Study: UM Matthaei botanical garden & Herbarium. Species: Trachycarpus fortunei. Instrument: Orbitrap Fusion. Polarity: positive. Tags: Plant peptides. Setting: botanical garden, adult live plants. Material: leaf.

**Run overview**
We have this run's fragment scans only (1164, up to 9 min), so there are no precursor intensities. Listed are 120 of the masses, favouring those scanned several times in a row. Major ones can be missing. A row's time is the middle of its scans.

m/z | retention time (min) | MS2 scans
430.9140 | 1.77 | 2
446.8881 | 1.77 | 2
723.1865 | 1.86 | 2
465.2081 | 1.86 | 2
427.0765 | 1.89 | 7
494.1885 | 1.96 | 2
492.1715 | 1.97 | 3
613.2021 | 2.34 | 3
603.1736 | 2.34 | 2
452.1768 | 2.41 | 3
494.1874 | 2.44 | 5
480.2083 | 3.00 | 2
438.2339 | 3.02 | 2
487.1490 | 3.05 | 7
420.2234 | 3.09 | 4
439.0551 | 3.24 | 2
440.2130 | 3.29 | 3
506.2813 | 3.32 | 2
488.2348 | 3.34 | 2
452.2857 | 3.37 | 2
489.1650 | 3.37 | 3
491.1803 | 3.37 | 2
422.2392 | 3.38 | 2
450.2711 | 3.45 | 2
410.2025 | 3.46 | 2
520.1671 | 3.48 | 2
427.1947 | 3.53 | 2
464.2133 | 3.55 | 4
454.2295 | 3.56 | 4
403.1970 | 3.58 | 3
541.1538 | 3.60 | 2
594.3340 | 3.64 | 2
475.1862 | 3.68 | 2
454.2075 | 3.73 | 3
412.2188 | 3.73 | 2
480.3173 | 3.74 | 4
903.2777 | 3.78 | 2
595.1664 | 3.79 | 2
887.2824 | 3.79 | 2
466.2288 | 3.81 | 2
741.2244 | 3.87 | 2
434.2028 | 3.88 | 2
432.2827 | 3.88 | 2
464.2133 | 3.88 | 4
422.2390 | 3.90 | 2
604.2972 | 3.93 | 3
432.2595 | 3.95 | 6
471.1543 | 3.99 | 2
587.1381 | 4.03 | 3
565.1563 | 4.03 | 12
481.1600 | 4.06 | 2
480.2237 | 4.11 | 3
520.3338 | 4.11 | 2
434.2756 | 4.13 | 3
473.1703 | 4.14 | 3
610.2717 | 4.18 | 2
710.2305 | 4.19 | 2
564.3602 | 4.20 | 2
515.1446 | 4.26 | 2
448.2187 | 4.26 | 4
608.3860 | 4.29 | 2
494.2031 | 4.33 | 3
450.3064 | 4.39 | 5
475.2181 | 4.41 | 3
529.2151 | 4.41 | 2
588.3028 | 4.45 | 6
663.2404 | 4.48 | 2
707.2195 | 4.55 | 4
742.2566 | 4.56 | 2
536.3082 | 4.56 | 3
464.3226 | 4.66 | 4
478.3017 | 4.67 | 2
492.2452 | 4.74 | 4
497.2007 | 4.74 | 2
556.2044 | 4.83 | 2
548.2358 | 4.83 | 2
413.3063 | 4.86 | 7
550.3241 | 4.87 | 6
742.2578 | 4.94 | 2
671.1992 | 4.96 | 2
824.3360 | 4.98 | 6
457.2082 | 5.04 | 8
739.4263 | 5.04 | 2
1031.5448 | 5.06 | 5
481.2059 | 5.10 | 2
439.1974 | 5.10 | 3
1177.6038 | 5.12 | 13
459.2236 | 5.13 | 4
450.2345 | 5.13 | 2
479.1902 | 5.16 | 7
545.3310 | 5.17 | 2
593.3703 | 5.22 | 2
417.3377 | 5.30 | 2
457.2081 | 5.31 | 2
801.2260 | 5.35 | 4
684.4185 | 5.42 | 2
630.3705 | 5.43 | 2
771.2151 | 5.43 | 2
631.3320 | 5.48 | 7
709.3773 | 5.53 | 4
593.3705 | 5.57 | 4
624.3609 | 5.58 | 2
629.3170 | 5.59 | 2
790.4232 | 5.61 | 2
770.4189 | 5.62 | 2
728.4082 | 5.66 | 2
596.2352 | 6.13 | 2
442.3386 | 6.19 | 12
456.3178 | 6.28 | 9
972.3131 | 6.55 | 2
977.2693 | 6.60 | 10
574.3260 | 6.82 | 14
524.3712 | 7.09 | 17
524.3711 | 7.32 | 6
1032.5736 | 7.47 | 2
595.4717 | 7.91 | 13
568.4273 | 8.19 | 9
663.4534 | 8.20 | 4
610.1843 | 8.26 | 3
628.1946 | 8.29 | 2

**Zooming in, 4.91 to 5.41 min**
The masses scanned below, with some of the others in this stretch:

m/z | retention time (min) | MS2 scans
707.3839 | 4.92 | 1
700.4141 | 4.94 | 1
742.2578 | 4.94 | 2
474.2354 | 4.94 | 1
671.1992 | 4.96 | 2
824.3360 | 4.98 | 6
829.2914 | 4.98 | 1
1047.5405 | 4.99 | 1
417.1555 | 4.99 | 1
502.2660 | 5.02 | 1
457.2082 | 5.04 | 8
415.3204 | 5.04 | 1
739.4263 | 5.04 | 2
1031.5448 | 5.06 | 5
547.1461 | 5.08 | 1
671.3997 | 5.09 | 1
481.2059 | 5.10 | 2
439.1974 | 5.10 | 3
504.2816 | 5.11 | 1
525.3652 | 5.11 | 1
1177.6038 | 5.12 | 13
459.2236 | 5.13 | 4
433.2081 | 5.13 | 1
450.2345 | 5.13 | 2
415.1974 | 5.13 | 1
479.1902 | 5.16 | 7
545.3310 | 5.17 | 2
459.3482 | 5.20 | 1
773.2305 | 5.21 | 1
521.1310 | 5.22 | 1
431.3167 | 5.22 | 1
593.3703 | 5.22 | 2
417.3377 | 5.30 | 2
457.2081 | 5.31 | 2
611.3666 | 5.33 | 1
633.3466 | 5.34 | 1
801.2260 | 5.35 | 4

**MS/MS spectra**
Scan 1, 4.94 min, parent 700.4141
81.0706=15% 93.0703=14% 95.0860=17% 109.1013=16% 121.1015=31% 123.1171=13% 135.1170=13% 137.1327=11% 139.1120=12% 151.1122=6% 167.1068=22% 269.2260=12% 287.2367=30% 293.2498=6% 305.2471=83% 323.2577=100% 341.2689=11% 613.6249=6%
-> C32H62NO15+; most likely C32H58O15 as [M+NH4]+. No structure assigned. Likely class: Prenol lipids.
Fragment ions:
  81.0706 = C6H9+
  93.0703 = C7H9+
  95.0860 = C7H11+
  109.1013 = C8H13+
  121.1015 = C9H13+
  123.1171 = C9H15+
  135.1170 = C10H15+
  137.1327 = C10H17+
  139.1120 = C9H15O+
  151.1122 = C10H15O+
  167.1068 = C10H15O2+
  269.2260 = C20H29+
  287.2367 = C20H31O+
  305.2471 = C20H33O2+
  323.2577 = C20H35O3+
  341.2689 = C20H37O4+

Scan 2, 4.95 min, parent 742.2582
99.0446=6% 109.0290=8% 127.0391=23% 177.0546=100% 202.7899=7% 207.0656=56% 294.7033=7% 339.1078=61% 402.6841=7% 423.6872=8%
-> Tentatively COc1cc(C=CC(=O)OC2C(O)C(CO)OC(OC3(CO)OC(COC(=O)C=Cc4cc(OC)c(O)c(OC)c4)C(O)C3O)C2O)ccc1O or a related isomer (C33H40O18, [M+NH4]+).
Fragment ions:
  99.0446 = C5H7O2+
  109.0290 = C6H5O2+
  127.0391 = C6H7O3+
  177.0546 = C10H9O3+
  207.0656 = C11H11O4+
  339.1078 = C16H19O8+

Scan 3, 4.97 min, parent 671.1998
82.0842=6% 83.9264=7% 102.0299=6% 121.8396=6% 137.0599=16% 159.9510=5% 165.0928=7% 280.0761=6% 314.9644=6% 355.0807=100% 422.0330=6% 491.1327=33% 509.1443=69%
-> Composition C33H35O15+; not identified further.
Fragment ions:
  137.0599 = C8H9O2+
  355.0807 = C19H15O7+
  491.1327 = C27H23O9+
  509.1443 = C27H25O10+

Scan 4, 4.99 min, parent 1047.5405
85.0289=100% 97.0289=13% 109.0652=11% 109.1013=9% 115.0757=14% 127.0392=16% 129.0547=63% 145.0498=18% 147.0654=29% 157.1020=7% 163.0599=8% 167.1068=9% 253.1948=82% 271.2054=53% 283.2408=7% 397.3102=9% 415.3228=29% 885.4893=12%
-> C51H83O22+; most likely C51H84O23 as [M+H-H2O]+. No structure assigned. Likely class: Steroids and steroid derivatives.
Candidates for C51H84O23 [M+H-H2O]+, with the chance of each:
  CC(CCC1(O)OC2CC3C4CC=C5CC(OC6OC(COC7OC(CO)C(O)C(O)C7O)C(O)C(O)C6OC6OC(C)C(O)C(O)C6O)CCC5(C)C4CCC3(C)C2C1C)COC1OC(CO)C(O)C(O)C1O 0.07
  Protodeltonin, CC(CCC1(O)OC2CC3C4CC=C5CC(OC6OC(CO)C(OC7OC(CO)C(O)C(O)C7O)C(O)C6OC6OC(C)C(O)C(O)C6O)CCC5(C)C4CCC3(C)C2C1C)COC1OC(CO)C(O)C(O)C1O 0.04
  something else 0.89
Fragment ions:
  85.0289 = C4H5O2+
  97.0289 = C5H5O2+
  109.0652 = C7H9O+
  109.1013 = C8H13+
  115.0757 = C6H11O2+
  127.0392 = C6H7O3+
  129.0547 = C6H9O3+
  145.0498 = C6H9O4+
  147.0654 = C6H11O4+
  157.1020 = C12H13+
  163.0599 = C6H11O5+
  167.1068 = C10H15O2+
  253.1948 = C19H25+
  271.2054 = C19H27O+
  397.3102 = C27H41O2+
  415.3228 = C27H43O3+

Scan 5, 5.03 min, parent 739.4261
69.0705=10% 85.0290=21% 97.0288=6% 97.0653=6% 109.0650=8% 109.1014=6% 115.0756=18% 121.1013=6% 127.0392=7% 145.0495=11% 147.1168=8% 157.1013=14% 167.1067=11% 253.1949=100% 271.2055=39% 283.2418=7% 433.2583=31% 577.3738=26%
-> Tentatively CC(CCC1(O)OC2CC3C4CC=C5CC(OC6OC(CO)C(O)C(O)C6O)CCC5(C)C4CCC3(C)C2C1C)COC1OC(CO)C(O)C(O)C1O or a related isomer (C39H64O14, [M+H-H2O]+). Likely class: Steroids and steroid derivatives.
Candidates, with the chance of each:
  CC(CCC1(O)OC2CC3C4CC=C5CC(OC6OC(CO)C(O)C(O)C6O)CCC5(C)C4CCC3(C)C2C1C)COC1OC(CO)C(O)C(O)C1O as [M+H-H2O]+ 0.13
  Funkioside C, CC1CCC2(OC1)OC1CC3C4CC=C5CC(OC6OC(CO)C(OC7OC(CO)C(O)C(O)C7O)C(O)C6O)CCC5(C)C4CCC3(C)C1C2C as [M+H]+ 0.13
  Melongoside F, CC1CCC2(OC1)OC1CC3C4CC=C5CC(OC6OC(CO)C(O)C(O)C6OC6OC(CO)C(O)C(O)C6O)CCC5(C)C4CCC3(C)C1C2C as [M+H]+ 0.07
  CC1CCC2(OC1)OC1CC3C4CC=C5CC(OC6OC(CO)C(O)C(OC7OC(CO)C(O)C(O)C7O)C6O)CCC5(C)C4CCC3(C)C1C2C as [M+H]+ 0.04
  something else 0.63
Fragment ions:
  69.0705 = C5H9+
  85.0290 = C4H5O2+
  97.0288 = C5H5O2+
  97.0653 = C6H9O+
  109.0650 = C7H9O+
  109.1014 = C8H13+
  115.0756 = C6H11O2+
  121.1013 = C9H13+
  127.0392 = C6H7O3+
  145.0495 = C6H9O4+
  147.1168 = C11H15+
  157.1013 = C12H13+
  167.1067 = C10H15O2+
  253.1949 = C19H25+
  271.2055 = C19H27O+
  283.2418 = C21H31+
  433.2583 = C25H37O6+
  577.3738 = C33H53O8+

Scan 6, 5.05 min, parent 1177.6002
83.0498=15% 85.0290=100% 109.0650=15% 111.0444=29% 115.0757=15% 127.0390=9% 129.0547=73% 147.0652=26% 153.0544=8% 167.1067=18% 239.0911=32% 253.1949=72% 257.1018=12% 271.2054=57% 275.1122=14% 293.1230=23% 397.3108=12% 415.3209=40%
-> Composition C57H93O25+; not identified further.
Fragment ions:
  83.0498 = C5H7O+
  85.0290 = C4H5O2+
  109.0650 = C7H9O+
  111.0444 = C6H7O2+
  115.0757 = C6H11O2+
  127.0390 = C6H7O3+
  129.0547 = C6H9O3+
  147.0652 = C6H11O4+
  153.0544 = C8H9O3+
  167.1067 = C10H15O2+
  239.0911 = C12H15O5+
  253.1949 = C19H25+
  257.1018 = C12H17O6+
  271.2054 = C19H27O+
  275.1122 = C12H19O7+
  293.1230 = C12H21O8+
  397.3108 = C27H41O2+
  415.3209 = C27H43O3+

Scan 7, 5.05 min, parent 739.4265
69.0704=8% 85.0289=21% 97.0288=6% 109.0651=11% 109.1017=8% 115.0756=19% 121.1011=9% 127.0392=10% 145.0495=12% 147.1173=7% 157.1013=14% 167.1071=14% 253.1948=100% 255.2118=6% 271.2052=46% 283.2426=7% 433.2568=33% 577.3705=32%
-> C39H63O13+; most likely C39H62O13 as [M+H]+. No structure assigned. Likely class: Steroids and steroid derivatives.
Candidates, with the chance of each:
  Funkioside C, CC1CCC2(OC1)OC1CC3C4CC=C5CC(OC6OC(CO)C(OC7OC(CO)C(O)C(O)C7O)C(O)C6O)CCC5(C)C4CCC3(C)C1C2C as [M+H]+ 0.09
  CC(CCC1(O)OC2CC3C4CC=C5CC(OC6OC(CO)C(O)C(O)C6O)CCC5(C)C4CCC3(C)C2C1C)COC1OC(CO)C(O)C(O)C1O as [M+H-H2O]+ 0.08
  Melongoside F, CC1CCC2(OC1)OC1CC3C4CC=C5CC(OC6OC(CO)C(O)C(O)C6OC6OC(CO)C(O)C(O)C6O)CCC5(C)C4CCC3(C)C1C2C as [M+H]+ 0.05
  something else 0.78
Fragment ions:
  69.0704 = C5H9+
  85.0289 = C4H5O2+
  97.0288 = C5H5O2+
  109.0651 = C7H9O+
  109.1017 = C8H13+
  115.0756 = C6H11O2+
  121.1011 = C9H13+
  127.0392 = C6H7O3+
  145.0495 = C6H9O4+
  147.1173 = C11H15+
  157.1013 = C12H13+
  167.1071 = C10H15O2+
  253.1948 = C19H25+
  255.2118 = C19H27+
  271.2052 = C19H27O+
  283.2426 = C21H31+
  433.2568 = C25H37O6+

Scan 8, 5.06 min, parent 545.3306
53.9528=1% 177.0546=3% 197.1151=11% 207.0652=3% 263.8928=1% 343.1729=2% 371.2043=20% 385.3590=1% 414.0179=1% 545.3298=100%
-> Tentative formulas, best first: C26H50NaO10+, score 0.42.

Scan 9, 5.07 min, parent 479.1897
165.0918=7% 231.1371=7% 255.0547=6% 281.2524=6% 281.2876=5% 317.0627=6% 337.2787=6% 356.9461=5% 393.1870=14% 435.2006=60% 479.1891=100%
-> C22H32NaO10+; most likely C22H32O10 as [M+Na]+. No structure assigned.
Candidates for C22H32O10 [M+Na]+, with the chance of each:
  CC1=CC(=O)CC(C)(C)C1C=CC(C)OC1OC(COC(=O)CC(=O)O)C(O)C(O)C1O (in silico) 0.16
  something else 0.84
Fragment ions:
  165.0918 = C10H13O2+
  317.0627 = C14H14NaO7+
  393.1870 = C19H30NaO7+ (C3H2O3 lost)
  435.2006 = C21H32NaO8+ (CO2 lost)
  479.1891 = precursor

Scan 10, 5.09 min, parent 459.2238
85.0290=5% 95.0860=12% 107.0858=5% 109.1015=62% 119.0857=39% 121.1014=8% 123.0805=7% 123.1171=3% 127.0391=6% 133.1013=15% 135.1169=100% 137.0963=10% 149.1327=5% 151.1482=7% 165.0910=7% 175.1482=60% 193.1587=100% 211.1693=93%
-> Tentatively CC1=CC(=O)CC(C)(C)C1CCC(C)OC1OC(COC(=O)CC(=O)O)C(O)C(O)C1O or a related isomer (C22H34O10, [M+H]+). Likely class: Fatty Acyls.
Fragment ions:
  85.0290 = C4H5O2+
  95.0860 = C7H11+
  107.0858 = C8H11+
  109.1015 = C8H13+
  119.0857 = C9H11+
  121.1014 = C9H13+
  123.0805 = C8H11O+
  127.0391 = C6H7O3+
  133.1013 = C10H13+
  135.1169 = C10H15+
  137.0963 = C9H13O+
  149.1327 = C11H17+
  151.1482 = C11H19+
  165.0910 = C10H13O2+
  175.1482 = C13H19+
  193.1587 = C13H21O+
  211.1693 = C13H23O2+

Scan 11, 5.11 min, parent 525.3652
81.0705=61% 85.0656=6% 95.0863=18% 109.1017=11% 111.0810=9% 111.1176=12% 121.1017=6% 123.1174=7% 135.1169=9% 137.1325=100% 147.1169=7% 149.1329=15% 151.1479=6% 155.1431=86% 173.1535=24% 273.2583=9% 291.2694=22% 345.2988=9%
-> Tentative formulas, best first: C26H53O10+, score 0.53; C27H49N4O6+, score 0.16. If right, neutral C26H52O10, [M+H]+. Under C26H53O10+: assigned product ions: 345.2988 C20H41O4+, 273.2583 C20H33+, 173.1535 C10H21O2+, 155.1431 C10H19O+, 151.1479 C11H19+, 149.1329 C11H17+, 147.1169 C11H15+, 137.1325 C10H17+, 135.1169 C10H15+, 123.1174 C9H15+, 121.1017 C9H13+, 111.1176 C8H15+, 111.0810 C7H11O+, 109.1017 C8H13+, 95.0863 C7H11+, 85.0656 C5H9O+, 81.0705 C6H9+.

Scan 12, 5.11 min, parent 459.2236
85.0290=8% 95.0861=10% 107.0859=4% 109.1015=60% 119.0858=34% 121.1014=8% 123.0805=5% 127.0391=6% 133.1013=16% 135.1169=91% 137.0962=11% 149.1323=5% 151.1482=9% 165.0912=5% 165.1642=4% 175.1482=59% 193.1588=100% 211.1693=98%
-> Tentatively CC1=CC(=O)CC(C)(C)C1CCC(C)OC1OC(COC(=O)CC(=O)O)C(O)C(O)C1O or a related isomer (C22H34O10, [M+H]+). Likely class: Fatty Acyls.
Fragment ions:
  85.0290 = C4H5O2+
  95.0861 = C7H11+
  107.0859 = C8H11+
  109.1015 = C8H13+
  119.0858 = C9H11+
  121.1014 = C9H13+
  123.0805 = C8H11O+
  127.0391 = C6H7O3+
  133.1013 = C10H13+
  135.1169 = C10H15+
  137.0962 = C9H13O+
  149.1323 = C11H17+
  151.1482 = C11H19+
  165.0912 = C10H13O2+
  175.1482 = C13H19+
  193.1588 = C13H21O+
  211.1693 = C13H23O2+

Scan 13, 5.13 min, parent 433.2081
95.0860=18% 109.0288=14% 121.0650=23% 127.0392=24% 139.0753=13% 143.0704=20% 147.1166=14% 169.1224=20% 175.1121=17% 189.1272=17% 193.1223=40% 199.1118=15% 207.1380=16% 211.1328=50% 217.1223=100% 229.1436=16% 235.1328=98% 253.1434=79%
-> C20H33O10+; most likely C20H32O10 as [M+H]+. No structure assigned.
Fragment ions:
  95.0860 = C7H11+
  109.0288 = C6H5O2+
  121.0650 = C8H9O+
  127.0392 = C6H7O3+
  139.0753 = C8H11O2+
  143.0704 = C7H11O3+
  147.1166 = C11H15+
  169.1224 = C10H17O2+
  175.1121 = C12H15O+
  189.1272 = C13H17O+
  193.1223 = C12H17O2+
  199.1118 = C14H15O+
  207.1380 = C13H19O2+
  211.1328 = C12H19O3+
  217.1223 = C14H17O2+
  229.1436 = C12H21O4+
  235.1328 = C14H19O3+
  253.1434 = C14H21O4+

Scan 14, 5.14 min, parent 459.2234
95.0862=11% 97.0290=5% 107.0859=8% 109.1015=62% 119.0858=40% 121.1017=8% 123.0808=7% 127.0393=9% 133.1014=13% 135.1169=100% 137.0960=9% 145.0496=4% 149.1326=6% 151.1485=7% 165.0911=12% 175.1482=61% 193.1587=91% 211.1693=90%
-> Tentatively CC1=CC(=O)CC(C)(C)C1CCC(C)OC1OC(COC(=O)CC(=O)O)C(O)C(O)C1O or a related isomer (C22H34O10, [M+H]+). Likely class: Fatty Acyls.
Fragment ions:
  95.0862 = C7H11+
  97.0290 = C5H5O2+
  107.0859 = C8H11+
  109.1015 = C8H13+
  119.0858 = C9H11+
  121.1017 = C9H13+
  123.0808 = C8H11O+
  127.0393 = C6H7O3+
  133.1014 = C10H13+
  135.1169 = C10H15+
  137.0960 = C9H13O+
  145.0496 = C6H9O4+
  149.1326 = C11H17+
  151.1485 = C11H19+
  165.0911 = C10H13O2+
  175.1482 = C13H19+
  193.1587 = C13H21O+
  211.1693 = C13H23O2+

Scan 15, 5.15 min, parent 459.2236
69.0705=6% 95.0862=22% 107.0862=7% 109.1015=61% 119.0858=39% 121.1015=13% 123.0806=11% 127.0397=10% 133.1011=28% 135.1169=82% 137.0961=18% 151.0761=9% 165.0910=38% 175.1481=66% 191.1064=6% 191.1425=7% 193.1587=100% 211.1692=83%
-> Tentatively CC1=CC(=O)CC(C)(C)C1CCC(C)OC1OC(COC(=O)CC(=O)O)C(O)C(O)C1O or a related isomer (C22H34O10, [M+H]+). Likely class: Fatty Acyls.
Fragment ions:
  69.0705 = C5H9+
  95.0862 = C7H11+
  107.0862 = C8H11+
  109.1015 = C8H13+
  119.0858 = C9H11+
  121.1015 = C9H13+
  123.0806 = C8H11O+
  127.0397 = C6H7O3+
  133.1011 = C10H13+
  135.1169 = C10H15+
  137.0961 = C9H13O+
  151.0761 = C9H11O2+
  165.0910 = C10H13O2+
  175.1481 = C13H19+
  191.1064 = C12H15O2+
  191.1425 = C13H19O+
  193.1587 = C13H21O+
  211.1692 = C13H23O2+

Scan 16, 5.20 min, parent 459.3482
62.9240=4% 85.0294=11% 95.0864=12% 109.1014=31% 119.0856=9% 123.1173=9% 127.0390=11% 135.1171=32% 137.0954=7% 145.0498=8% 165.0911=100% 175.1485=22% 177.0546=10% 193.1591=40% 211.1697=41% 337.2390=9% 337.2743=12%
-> Tentative composition C29H47O4+.
Fragment ions:
  85.0294 = C4H5O2+
  95.0864 = C7H11+
  109.1014 = C8H13+
  119.0856 = C9H11+
  123.1173 = C9H15+
  127.0390 = C6H7O3+
  135.1171 = C10H15+
  137.0954 = C9H13O+
  145.0498 = C6H9O4+
  165.0911 = C10H13O2+
  175.1485 = C13H19+
  177.0546 = C10H9O3+
  193.1591 = C13H21O+
  211.1697 = C13H23O2+
  337.2390 = C20H33O4+
  337.2743 = C21H37O3+

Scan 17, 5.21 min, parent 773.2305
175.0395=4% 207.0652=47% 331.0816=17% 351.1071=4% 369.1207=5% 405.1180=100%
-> Tentative composition C37H41O18+. A better scan would help confirm this.
Fragment ions:
  175.0395 = C10H7O3+
  207.0652 = C11H11O4+
  331.0816 = C17H15O7+
  351.1071 = C17H19O8+
  405.1180 = C20H21O9+

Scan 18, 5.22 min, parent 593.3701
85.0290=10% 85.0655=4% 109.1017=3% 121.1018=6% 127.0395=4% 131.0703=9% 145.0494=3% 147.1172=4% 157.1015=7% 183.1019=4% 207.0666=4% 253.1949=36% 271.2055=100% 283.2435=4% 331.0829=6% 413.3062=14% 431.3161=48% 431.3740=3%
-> C33H53O9+; most likely C33H52O9 as [M+H]+. No structure assigned. Likely class: Steroids and steroid derivatives.
Candidates for C33H52O9 [M+H]+, with the chance of each:
  nuatigenin 3-glucopyranoside, CC1C2C(CC3C4CC=C5CC(OC6OC(CO)C(O)C(O)C6O)CCC5(C)C4CCC32C)OC12CCC(C)(CO)O2 0.07
  CC1C2C(CC3C4CC=C5CC(O)CCC5(C)C4CCC32C)OC12CCC(C)(COC1OC(CO)C(O)C(O)C1O)O2 0.03
  something else 0.90
Fragment ions:
  85.0290 = C4H5O2+
  85.0655 = C5H9O+
  121.1018 = C9H13+
  127.0395 = C6H7O3+
  131.0703 = C6H11O3+
  157.1015 = C12H13+
  253.1949 = C19H25+
  271.2055 = C19H27O+
  283.2435 = C21H31+
  413.3062 = C27H41O3+
  431.3161 = C27H43O4+

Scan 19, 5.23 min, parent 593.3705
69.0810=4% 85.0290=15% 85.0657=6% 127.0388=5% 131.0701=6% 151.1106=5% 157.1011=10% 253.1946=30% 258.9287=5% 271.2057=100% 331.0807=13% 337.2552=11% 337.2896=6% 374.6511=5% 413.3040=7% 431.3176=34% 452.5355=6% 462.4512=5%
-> C33H53O9+; most likely C33H52O9 as [M+H]+. No structure assigned. Likely class: Steroids and steroid derivatives.
Candidates for C33H52O9 [M+H]+, with the chance of each:
  nuatigenin 3-glucopyranoside, CC1C2C(CC3C4CC=C5CC(OC6OC(CO)C(O)C(O)C6O)CCC5(C)C4CCC32C)OC12CCC(C)(CO)O2 0.07
  CC1C2C(CC3C4CC=C5CC(O)CCC5(C)C4CCC32C)OC12CCC(C)(COC1OC(CO)C(O)C(O)C1O)O2 0.03
  something else 0.90
Fragment ions:
  85.0290 = C4H5O2+
  85.0657 = C5H9O+
  127.0388 = C6H7O3+
  131.0701 = C6H11O3+
  157.1011 = C12H13+
  253.1946 = C19H25+
  271.2057 = C19H27O+
  337.2896 = C25H37+
  413.3040 = C27H41O3+
  431.3176 = C27H43O4+

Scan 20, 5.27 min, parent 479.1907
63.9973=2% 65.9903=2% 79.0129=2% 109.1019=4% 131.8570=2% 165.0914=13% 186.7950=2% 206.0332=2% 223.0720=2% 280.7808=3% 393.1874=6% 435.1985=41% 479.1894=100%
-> C22H32NaO10+; most likely C22H32O10 as [M+Na]+. No structure assigned. A better scan would help confirm this.
Candidates for C22H32O10 [M+Na]+, with the chance of each:
  CC1=CC(=O)CC(C)(C)C1C=CC(C)OC1OC(COC(=O)CC(=O)O)C(O)C(O)C1O (in silico) 0.12
  something else 0.88
Fragment ions:
  109.1019 = C8H13+
  165.0914 = C10H13O2+
  393.1874 = C19H30NaO7+ (C3H2O3 lost)
  435.1985 = C21H32NaO8+ (CO2 lost)
  479.1894 = precursor

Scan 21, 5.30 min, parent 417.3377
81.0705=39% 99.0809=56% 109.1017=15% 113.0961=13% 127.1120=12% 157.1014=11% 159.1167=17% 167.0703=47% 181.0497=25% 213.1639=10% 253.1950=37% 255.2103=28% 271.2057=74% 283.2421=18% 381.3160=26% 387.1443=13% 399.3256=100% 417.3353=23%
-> Composition C27H45O3+; not identified further. Likely class: Steroids and steroid derivatives.
Fragment ions:
  81.0705 = C6H9+
  99.0809 = C6H11O+
  109.1017 = C8H13+
  113.0961 = C7H13O+
  127.1120 = C8H15O+
  157.1014 = C12H13+
  159.1167 = C12H15+
  167.0703 = C9H11O3+
  213.1639 = C16H21+
  255.2103 = C19H27+
  271.2057 = C19H27O+
  283.2421 = C21H31+
  381.3160 = C27H41O+ (2 H2O lost)
  399.3256 = C27H43O2+ (H2O lost)
  417.3353 = precursor

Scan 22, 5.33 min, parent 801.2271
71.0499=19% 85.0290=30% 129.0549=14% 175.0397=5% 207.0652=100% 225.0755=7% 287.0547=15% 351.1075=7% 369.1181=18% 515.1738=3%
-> Tentatively COc1cc(C=CC(=O)OC2C(Oc3c(-c4ccc(O)cc4)oc4cc(O)cc(O)c4c3=O)OC(COC3OC(C)C(O)C(O)C3O)C(O)C2O)cc(OC)c1O or a related isomer (C38H40O19, [M+H]+). Likely class: Flavonoids.
Candidates for C38H40O19 [M+H]+, with the chance of each:
  COc1cc(C=CC(=O)OC2C(Oc3c(-c4ccc(O)cc4)oc4cc(O)cc(O)c4c3=O)OC(COC3OC(C)C(O)C(O)C3O)C(O)C2O)cc(OC)c1O 0.35
  COc1cc(C=CC(=O)OCC2OC(Oc3c(-c4ccc(O)cc4)oc4cc(OC5OC(C)C(O)C(O)C5O)cc(O)c4c3=O)C(O)C(O)C2O)cc(OC)c1O 0.05
  something else 0.60
Fragment ions:
  71.0499 = C4H7O+
  85.0290 = C4H5O2+
  129.0549 = C6H9O3+
  175.0397 = C10H7O3+
  207.0652 = C11H11O4+
  225.0755 = C11H13O5+
  287.0547 = C15H11O6+
  351.1075 = C17H19O8+
  369.1181 = C17H21O9+

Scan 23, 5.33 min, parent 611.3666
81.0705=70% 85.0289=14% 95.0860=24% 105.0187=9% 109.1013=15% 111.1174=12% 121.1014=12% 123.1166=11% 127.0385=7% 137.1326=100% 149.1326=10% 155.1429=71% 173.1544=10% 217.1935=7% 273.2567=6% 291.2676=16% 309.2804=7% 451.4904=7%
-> Low-mass fragments fit 173.1544 C10H21O2+, 149.1326 C11H17+, 137.1326 C10H17+, 123.1166 C9H15+, 121.1014 C9H13+, 111.1174 C8H15+, 109.1013 C8H13+, 105.0187 C3H5O4+, 95.0860 C7H11+, 85.0289 C4H5O2+, 81.0705 C6H9+.

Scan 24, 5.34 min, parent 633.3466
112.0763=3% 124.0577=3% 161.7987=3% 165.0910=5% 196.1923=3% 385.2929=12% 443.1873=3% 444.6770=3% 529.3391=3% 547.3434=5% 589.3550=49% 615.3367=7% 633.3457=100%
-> Neutral losses: H2O to 615.3367, CO2 to 589.3550. Low-mass fragments fit 112.0763 C6H10NO+.

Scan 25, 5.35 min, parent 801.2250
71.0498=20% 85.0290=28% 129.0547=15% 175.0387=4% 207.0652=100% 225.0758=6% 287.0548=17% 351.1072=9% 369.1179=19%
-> Tentatively COc1cc(C=CC(=O)OC2C(Oc3c(-c4ccc(O)cc4)oc4cc(O)cc(O)c4c3=O)OC(COC3OC(C)C(O)C(O)C3O)C(O)C2O)cc(OC)c1O or a related isomer (C38H40O19, [M+H]+). Likely class: Flavonoids.
Candidates for C38H40O19 [M+H]+, with the chance of each:
  COc1cc(C=CC(=O)OC2C(Oc3c(-c4ccc(O)cc4)oc4cc(O)cc(O)c4c3=O)OC(COC3OC(C)C(O)C(O)C3O)C(O)C2O)cc(OC)c1O 0.35
  COc1cc(C=CC(=O)OCC2OC(Oc3c(-c4ccc(O)cc4)oc4cc(OC5OC(C)C(O)C(O)C5O)cc(O)c4c3=O)C(O)C(O)C2O)cc(OC)c1O 0.05
  something else 0.60
Fragment ions:
  71.0498 = C4H7O+
  85.0290 = C4H5O2+
  129.0547 = C6H9O3+
  175.0387 = C10H7O3+
  207.0652 = C11H11O4+
  225.0758 = C11H13O5+
  287.0548 = C15H11O6+
  351.1072 = C17H19O8+
  369.1179 = C17H21O9+

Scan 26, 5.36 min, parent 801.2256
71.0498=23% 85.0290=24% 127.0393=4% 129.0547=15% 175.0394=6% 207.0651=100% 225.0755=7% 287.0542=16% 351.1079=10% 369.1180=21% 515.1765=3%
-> Tentatively COc1cc(C=CC(=O)OC2C(Oc3c(-c4ccc(O)cc4)oc4cc(O)cc(O)c4c3=O)OC(COC3OC(C)C(O)C(O)C3O)C(O)C2O)cc(OC)c1O or a related isomer (C38H40O19, [M+H]+).
Candidates for C38H40O19 [M+H]+, with the chance of each:
  COc1cc(C=CC(=O)OC2C(Oc3c(-c4ccc(O)cc4)oc4cc(O)cc(O)c4c3=O)OC(COC3OC(C)C(O)C(O)C3O)C(O)C2O)cc(OC)c1O 0.35
  COc1cc(C=CC(=O)OCC2OC(Oc3c(-c4ccc(O)cc4)oc4cc(OC5OC(C)C(O)C(O)C5O)cc(O)c4c3=O)C(O)C(O)C2O)cc(OC)c1O 0.05
  something else 0.60
Fragment ions:
  71.0498 = C4H7O+
  85.0290 = C4H5O2+
  129.0547 = C6H9O3+
  175.0394 = C10H7O3+
  207.0651 = C11H11O4+
  225.0755 = C11H13O5+
  287.0542 = C15H11O6+
  351.1079 = C17H19O8+
  369.1180 = C17H21O9+

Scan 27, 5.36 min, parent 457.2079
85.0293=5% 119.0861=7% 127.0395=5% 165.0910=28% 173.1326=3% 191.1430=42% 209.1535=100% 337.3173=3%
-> C22H33O10+; most likely C22H32O10 as [M+H]+. No structure assigned.
Candidates for C22H32O10 [M+H]+, with the chance of each:
  CC1=CC(=O)CC(C)(C)C1C=CC(C)OC1OC(COC(=O)CC(=O)O)C(O)C(O)C1O (in silico) 0.14
  something else 0.86
Fragment ions:
  85.0293 = C4H5O2+
  119.0861 = C9H11+
  127.0395 = C6H7O3+
  165.0910 = C10H13O2+
  191.1430 = C13H19O+
  209.1535 = C13H21O2+

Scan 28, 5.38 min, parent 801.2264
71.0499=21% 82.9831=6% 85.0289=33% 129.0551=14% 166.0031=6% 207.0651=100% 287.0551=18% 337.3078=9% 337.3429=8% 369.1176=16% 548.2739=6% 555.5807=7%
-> Tentatively COc1cc(C=CC(=O)OC2C(Oc3c(-c4ccc(O)cc4)oc4cc(O)cc(O)c4c3=O)OC(COC3OC(C)C(O)C(O)C3O)C(O)C2O)cc(OC)c1O or a related isomer (C38H40O19, [M+H]+).
Candidates for C38H40O19 [M+H]+, with the chance of each:
  COc1cc(C=CC(=O)OC2C(Oc3c(-c4ccc(O)cc4)oc4cc(O)cc(O)c4c3=O)OC(COC3OC(C)C(O)C(O)C3O)C(O)C2O)cc(OC)c1O 0.35
  COc1cc(C=CC(=O)OCC2OC(Oc3c(-c4ccc(O)cc4)oc4cc(OC5OC(C)C(O)C(O)C5O)cc(O)c4c3=O)C(O)C(O)C2O)cc(OC)c1O 0.05
  something else 0.60
Fragment ions:
  71.0499 = C4H7O+
  85.0289 = C4H5O2+
  129.0551 = C6H9O3+
  207.0651 = C11H11O4+
  287.0551 = C15H11O6+
  369.1176 = C17H21O9+

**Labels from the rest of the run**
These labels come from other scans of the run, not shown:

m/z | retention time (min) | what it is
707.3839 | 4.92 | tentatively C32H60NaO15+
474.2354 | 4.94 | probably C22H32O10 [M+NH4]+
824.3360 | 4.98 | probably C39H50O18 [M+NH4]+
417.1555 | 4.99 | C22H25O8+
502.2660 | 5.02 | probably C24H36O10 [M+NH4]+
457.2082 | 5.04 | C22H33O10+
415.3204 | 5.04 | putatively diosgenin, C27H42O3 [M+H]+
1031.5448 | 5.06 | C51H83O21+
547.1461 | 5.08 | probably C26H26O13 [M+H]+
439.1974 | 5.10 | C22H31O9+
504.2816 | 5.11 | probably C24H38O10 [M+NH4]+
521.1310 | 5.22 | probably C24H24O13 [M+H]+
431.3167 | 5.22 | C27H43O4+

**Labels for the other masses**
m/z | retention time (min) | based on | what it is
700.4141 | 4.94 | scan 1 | probably C32H58O15 [M+NH4]+
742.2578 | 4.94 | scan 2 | tentatively COc1cc(C=CC(=O)OC2C(O)C(CO)OC(OC3(CO)OC(COC(=O)C=Cc4cc(OC)c(O)c(OC)c4)C(O)C3O)C2O)ccc1O or an isomer, C33H40O18 [M+NH4]+
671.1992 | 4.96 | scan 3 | C33H35O15+
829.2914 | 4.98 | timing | probably [M+Na]+ of the molecule that gives 824.3360 (C39H50O18)
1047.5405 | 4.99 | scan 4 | probably C51H84O23 [M+H-H2O]+
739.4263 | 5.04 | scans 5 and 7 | tentatively CC(CCC1(O)OC2CC3C4CC=C5CC(OC6OC(CO)C(O)C(O)C6O)CCC5(C)C4CCC3(C)C2C1C)COC1OC(CO)C(O)C(O)C1O or an isomer, C39H64O14 [M+H-H2O]+
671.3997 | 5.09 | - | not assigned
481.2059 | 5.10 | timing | probably [M+Na]+ of the molecule that gives 459.2236 (C22H34O10)
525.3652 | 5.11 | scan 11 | not assigned
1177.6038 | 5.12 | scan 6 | C57H93O25+
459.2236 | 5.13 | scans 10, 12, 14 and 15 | tentatively CC1=CC(=O)CC(C)(C)C1CCC(C)OC1OC(COC(=O)CC(=O)O)C(O)C(O)C1O or an isomer, C22H34O10 [M+H]+
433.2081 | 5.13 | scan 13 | probably C20H32O10 [M+H]+
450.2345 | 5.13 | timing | probably [M+NH4]+ of the molecule that gives 433.2081 (C20H32O10)
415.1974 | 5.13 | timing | probably [M+H-H2O]+ of the molecule that gives 433.2081 (C20H32O10)
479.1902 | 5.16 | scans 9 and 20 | probably C22H32O10 [M+Na]+
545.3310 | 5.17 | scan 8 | not assigned
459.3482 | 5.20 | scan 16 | tentatively C29H47O4+
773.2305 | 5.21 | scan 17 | tentatively C37H41O18+
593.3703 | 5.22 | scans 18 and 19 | probably C33H52O9 [M+H]+
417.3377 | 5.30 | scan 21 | C27H45O3+
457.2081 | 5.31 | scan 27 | probably C22H32O10 [M+H]+
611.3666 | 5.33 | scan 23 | not assigned
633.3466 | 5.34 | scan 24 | not assigned
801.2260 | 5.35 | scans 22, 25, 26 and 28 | tentatively COc1cc(C=CC(=O)OC2C(Oc3c(-c4ccc(O)cc4)oc4cc(O)cc(O)c4c3=O)OC(COC3OC(C)C(O)C(O)C3O)C(O)C2O)cc(OC)c1O or an isomer, C38H40O19 [M+H]+

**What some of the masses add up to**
- At 4.98 min, 2 masses probably come from one molecule, C39H50O18: 824.3360 [M+NH4]+ and 829.2914 [M+Na]+.
- At 5.13 min, 2 masses probably come from one molecule, tentatively CC1=CC(=O)CC(C)(C)C1CCC(C)OC1OC(COC(=O)CC(=O)O)C(O)C(O)C1O or an isomer (C22H34O10): 459.2236 [M+H]+ and 481.2059 [M+Na]+.
- At 5.13 min, 3 masses probably come from one molecule, C20H32O10: 433.2081 [M+H]+, 450.2345 [M+NH4]+ and 415.1974 [M+H-H2O]+.